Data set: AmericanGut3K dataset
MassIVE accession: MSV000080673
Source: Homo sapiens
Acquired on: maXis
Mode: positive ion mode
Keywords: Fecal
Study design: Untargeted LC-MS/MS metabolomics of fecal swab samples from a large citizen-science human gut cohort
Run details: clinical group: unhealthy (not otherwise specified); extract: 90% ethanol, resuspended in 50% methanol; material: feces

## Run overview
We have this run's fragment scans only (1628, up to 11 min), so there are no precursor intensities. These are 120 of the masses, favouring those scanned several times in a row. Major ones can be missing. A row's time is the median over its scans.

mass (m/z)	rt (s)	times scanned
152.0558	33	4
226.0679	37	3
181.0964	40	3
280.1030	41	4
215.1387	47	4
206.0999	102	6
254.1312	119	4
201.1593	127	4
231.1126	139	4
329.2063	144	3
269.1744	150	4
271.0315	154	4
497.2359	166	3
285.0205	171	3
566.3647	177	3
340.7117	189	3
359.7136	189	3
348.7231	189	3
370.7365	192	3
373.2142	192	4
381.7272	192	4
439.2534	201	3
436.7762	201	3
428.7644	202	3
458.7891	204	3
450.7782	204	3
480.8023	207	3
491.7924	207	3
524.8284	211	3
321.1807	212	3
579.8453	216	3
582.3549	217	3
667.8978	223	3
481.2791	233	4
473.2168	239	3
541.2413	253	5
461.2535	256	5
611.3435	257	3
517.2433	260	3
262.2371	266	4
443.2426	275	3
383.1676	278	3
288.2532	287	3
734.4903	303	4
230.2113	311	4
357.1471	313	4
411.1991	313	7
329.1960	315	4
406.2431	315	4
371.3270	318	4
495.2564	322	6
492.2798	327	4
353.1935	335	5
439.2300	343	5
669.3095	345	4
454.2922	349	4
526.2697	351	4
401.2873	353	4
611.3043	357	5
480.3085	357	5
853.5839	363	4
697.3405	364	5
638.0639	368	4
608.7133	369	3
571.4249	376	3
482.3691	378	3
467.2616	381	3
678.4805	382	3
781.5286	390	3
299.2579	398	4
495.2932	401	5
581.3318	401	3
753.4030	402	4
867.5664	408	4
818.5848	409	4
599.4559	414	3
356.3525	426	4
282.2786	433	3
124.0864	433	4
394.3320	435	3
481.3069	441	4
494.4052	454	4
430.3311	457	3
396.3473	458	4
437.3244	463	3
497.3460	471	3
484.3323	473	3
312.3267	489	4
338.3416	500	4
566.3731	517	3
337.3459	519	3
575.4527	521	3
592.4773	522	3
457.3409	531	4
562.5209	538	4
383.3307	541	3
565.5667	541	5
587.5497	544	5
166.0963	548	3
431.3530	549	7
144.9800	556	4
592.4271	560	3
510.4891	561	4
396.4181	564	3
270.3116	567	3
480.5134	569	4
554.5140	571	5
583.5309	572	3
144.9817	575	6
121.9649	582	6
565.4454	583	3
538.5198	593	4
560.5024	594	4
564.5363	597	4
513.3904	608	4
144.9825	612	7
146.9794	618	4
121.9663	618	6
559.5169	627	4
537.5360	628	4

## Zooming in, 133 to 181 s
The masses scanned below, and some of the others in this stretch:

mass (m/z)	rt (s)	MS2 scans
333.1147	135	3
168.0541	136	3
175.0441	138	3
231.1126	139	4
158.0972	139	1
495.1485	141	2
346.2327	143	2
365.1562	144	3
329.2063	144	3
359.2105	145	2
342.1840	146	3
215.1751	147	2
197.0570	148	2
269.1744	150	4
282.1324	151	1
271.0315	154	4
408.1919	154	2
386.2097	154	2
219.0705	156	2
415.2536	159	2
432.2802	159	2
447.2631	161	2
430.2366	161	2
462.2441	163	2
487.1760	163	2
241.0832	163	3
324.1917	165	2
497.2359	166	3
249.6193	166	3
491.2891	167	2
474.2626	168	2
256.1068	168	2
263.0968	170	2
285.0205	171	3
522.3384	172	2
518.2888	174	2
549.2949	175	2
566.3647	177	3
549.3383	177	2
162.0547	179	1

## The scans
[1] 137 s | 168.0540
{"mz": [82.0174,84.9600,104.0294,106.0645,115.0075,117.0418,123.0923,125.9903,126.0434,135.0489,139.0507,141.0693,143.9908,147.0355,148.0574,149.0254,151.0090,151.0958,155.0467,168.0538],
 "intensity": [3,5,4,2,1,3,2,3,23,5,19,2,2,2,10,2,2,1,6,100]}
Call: Precursor loses C2H2O to 126.0434.

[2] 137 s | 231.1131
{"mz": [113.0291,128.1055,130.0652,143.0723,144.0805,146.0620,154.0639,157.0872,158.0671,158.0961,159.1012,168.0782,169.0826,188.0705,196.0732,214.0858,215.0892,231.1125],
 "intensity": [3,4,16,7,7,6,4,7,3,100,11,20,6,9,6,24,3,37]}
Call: Precursor loses NH3 to 214.0858. [M+H]+ of C13H14N2O2, probably Tetrahydroharman-3-carboxylic acid, CC1NC(C(=O)O)Cc2c1[nH]c1ccccc21. Class: Harmala alkaloids. This scan alone may not settle the call.
Ranked candidates for C13H14N2O2 [M+H]+: Tetrahydroharman-3-carboxylic acid, CC1NC(C(=O)O)Cc2c1[nH]c1ccccc21 (0.80); none of these (0.20)

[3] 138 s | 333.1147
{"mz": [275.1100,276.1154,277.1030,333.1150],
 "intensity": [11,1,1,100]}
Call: Ion formula probably C12H22NaO9+.

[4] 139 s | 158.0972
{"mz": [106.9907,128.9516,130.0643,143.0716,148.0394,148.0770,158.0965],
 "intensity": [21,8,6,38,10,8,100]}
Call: The ion is C11H12N+. This scan alone may not settle the call.

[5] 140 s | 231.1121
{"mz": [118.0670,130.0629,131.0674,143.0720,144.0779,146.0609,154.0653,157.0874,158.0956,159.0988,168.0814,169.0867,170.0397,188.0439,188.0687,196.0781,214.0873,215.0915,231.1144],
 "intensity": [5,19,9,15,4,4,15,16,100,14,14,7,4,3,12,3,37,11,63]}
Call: By mass alone: 158.0956 C11H12N+, 154.0653 C11H8N+.

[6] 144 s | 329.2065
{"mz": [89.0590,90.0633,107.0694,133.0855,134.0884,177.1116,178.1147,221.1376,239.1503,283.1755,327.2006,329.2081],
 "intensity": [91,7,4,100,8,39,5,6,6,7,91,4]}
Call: By mass alone: 133.0855 C6H13O3+, 89.0590 C4H9O2+.

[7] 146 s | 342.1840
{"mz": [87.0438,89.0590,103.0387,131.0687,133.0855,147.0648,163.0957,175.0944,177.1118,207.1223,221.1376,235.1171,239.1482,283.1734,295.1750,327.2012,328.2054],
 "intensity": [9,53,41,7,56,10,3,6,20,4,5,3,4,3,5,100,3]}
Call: Likely magnesium adduct ion: MgC18H28N3S+.

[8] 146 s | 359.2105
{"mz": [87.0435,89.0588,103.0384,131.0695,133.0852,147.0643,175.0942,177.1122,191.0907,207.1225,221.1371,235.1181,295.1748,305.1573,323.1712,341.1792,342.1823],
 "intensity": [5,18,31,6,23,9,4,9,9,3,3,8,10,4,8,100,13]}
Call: Likely magnesium adduct ion: MgC17H35O4S+.

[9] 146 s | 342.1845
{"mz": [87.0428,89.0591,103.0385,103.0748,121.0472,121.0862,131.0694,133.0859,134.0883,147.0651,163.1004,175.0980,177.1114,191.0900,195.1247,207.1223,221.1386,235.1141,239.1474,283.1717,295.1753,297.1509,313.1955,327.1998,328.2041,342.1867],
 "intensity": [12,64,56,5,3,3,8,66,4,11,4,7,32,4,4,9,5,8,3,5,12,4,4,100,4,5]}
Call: Likely magnesium adduct ion: MgC18H28N3S+.

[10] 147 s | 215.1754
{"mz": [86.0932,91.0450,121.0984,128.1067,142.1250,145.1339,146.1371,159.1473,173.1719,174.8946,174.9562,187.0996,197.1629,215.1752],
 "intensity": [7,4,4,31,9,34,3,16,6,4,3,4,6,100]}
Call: Likely formula C11H22N2O2 ([M+H]+, ion C11H23N2O2+). Class: Carboxylic acids and derivatives. This scan alone may not settle the call.
Ranked candidates for C11H22N2O2 [M+H]+: CCCC(=O)NCCCCCNC(C)=O (in silico) (0.18); none of these (0.82)

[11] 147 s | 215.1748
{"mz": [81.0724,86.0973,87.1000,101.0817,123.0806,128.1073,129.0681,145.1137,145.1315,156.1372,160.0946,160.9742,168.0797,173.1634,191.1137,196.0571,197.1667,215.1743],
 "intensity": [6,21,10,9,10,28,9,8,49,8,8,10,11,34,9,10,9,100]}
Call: Precursor loses C2H2O to 173.1634. Likely formula C11H22N2O2 ([M+H]+, ion C11H23N2O2+).

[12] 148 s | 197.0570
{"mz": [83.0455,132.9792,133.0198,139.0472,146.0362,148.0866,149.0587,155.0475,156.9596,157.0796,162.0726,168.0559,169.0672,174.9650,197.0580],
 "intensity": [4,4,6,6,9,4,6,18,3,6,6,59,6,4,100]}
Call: Ion formula probably C11H10NaO2+. This ion alone may not settle the call.

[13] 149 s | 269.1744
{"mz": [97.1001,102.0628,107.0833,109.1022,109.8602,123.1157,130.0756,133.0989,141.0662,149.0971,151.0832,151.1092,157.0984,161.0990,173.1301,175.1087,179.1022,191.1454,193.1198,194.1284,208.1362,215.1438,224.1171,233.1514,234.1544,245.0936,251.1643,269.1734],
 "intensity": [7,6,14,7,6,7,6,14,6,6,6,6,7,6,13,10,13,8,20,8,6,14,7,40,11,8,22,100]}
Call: Precursor loses H2O to 251.1643, 2 H2O to 233.1514, C6H10O4 to 123.1157. Assigned ions: 251.1643 C15H23O3+, 123.1157 C9H15+, 97.1001 C7H13+. The ion is C15H25O4+.

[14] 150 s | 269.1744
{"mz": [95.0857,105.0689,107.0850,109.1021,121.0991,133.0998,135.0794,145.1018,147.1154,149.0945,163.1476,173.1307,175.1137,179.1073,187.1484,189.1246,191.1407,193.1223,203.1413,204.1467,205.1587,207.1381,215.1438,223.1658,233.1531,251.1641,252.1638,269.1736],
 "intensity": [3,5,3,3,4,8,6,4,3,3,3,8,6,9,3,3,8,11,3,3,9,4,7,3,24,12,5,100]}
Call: Precursor loses H2O to 251.1641, 2 H2O to 233.1531, CH2O2 + H2O to 205.1587. The ion is C15H25O4+. This scan alone may not settle the call.

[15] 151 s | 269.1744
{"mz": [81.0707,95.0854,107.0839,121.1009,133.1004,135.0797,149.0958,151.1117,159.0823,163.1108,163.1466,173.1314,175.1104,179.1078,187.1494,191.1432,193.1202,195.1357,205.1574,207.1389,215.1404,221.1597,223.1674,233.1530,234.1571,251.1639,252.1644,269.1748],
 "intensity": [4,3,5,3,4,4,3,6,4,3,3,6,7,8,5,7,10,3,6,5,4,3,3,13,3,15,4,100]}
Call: Precursor loses H2O to 251.1639, 2 H2O to 233.1530, CH2O2 to 223.1674, CH2O2 + H2O to 205.1574. Likely formula C15H24O4 ([M+H]+, ion C15H25O4+).
Ranked candidates for C15H24O4 [M+H]+: Deoxydihydro-artemisinin, CC1CCC2C(C)C(O)OC3OC4(C)CCC1C32O4 (0.10); CC1CCC2C(C)COC3OC4(C)CCC1C32OO4 (0.03); none of these (0.87)

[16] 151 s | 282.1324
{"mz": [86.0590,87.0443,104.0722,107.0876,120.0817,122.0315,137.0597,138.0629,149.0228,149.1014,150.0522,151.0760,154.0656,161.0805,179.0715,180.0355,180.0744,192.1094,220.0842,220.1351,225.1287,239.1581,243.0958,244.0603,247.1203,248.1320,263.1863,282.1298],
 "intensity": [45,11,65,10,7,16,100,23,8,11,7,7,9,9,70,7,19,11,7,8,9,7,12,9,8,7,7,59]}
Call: By mass alone: 137.0597 C8H9O2+, 87.0443 C4H7O2+, 86.0590 C4H8NO+.

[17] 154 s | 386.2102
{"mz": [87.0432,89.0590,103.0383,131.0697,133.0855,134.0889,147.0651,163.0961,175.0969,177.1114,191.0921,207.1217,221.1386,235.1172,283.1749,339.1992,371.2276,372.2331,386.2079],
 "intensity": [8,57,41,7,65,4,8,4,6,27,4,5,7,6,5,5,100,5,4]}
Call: Likely magnesium adduct ion: MgC13H34N2O9+.

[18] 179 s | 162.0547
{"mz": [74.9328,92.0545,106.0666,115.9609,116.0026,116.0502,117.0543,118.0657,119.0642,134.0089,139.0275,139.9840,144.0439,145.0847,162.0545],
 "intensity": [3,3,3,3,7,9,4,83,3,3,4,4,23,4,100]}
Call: Precursor loses H2O to 144.0439, CO2 to 118.0657, CH2O2 to 116.0502. Tentatively Indole-3-carboxylic acid, O=C(O)c1c[nH]c2ccccc12 (C9H7NO2, [M+H]+). Class: Indoles and derivatives. This scan alone may not settle the call.
Ranked candidates for C9H7NO2 [M+H]+: Indole-3-carboxylic acid, O=C(O)c1c[nH]c2ccccc12 (0.55); Indole-2-carboxylic acid, O=C(O)c1cc2ccccc2[nH]1 (0.03); none of these (0.42)

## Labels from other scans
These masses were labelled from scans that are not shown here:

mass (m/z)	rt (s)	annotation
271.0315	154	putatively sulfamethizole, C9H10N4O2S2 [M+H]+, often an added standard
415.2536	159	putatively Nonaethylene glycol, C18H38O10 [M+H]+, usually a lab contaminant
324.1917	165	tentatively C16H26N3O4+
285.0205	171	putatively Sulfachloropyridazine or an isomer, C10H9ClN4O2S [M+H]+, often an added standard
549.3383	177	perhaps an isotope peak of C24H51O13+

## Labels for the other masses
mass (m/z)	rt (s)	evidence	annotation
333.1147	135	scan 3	tentatively C12H22NaO9+
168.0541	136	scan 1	unknown
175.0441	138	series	probably a PEG-type polymer or detergent, in a series with steps of C2H4O
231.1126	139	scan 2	likely Tetrahydroharman-3-carboxylic acid, C13H14N2O2 [M+H]+
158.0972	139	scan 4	probably C11H12N+
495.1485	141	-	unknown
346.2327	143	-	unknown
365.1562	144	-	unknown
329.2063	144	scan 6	unknown
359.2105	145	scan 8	probably a magnesium adduct ion, in a PEG-type series, so probably a contaminant
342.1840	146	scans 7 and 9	probably a magnesium adduct ion, in a PEG-type series, so probably a contaminant
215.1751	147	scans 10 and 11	probably C11H22N2O2 [M+H]+
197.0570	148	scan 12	tentatively C11H10NaO2+, in a PEG-type series, so probably a contaminant
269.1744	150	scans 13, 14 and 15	probably C15H24O4 [M+H]+
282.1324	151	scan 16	unknown
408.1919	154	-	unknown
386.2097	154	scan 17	probably a magnesium adduct ion, in a PEG-type series, so probably a contaminant
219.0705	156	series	probably a PEG-type polymer or detergent, in a series with steps of C2H4O
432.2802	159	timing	probably [M+NH4]+ of the molecule that gives 415.2536 (putatively Nonaethylene glycol), usually a lab contaminant
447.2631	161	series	probably a PEG-type polymer or detergent, in a series with steps of C2H4O
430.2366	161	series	probably a PEG-type polymer or detergent, in a series with steps of C2H4O
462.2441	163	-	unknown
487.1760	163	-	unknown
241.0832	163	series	probably a PEG-type polymer or detergent, in a series with steps of C2H4O
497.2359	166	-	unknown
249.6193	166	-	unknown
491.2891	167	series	probably a PEG-type polymer or detergent, in a series with steps of C2H4O
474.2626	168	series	probably a PEG-type polymer or detergent, in a series with steps of C2H4O
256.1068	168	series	probably a PEG-type polymer or detergent, in a series with steps of C2H4O
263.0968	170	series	probably a PEG-type polymer or detergent, in a series with steps of C2H4O
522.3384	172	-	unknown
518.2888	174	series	probably a PEG-type polymer or detergent, in a series with steps of C2H4O
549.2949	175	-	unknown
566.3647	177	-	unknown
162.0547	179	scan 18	tentatively Indole-3-carboxylic acid, C9H7NO2 [M+H]+

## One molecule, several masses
- At 159 s, 2 masses probably come from one molecule, putatively Nonaethylene glycol (C18H38O10), usually a lab contaminant: 415.2536 [M+H]+ and 432.2802 [M+NH4]+.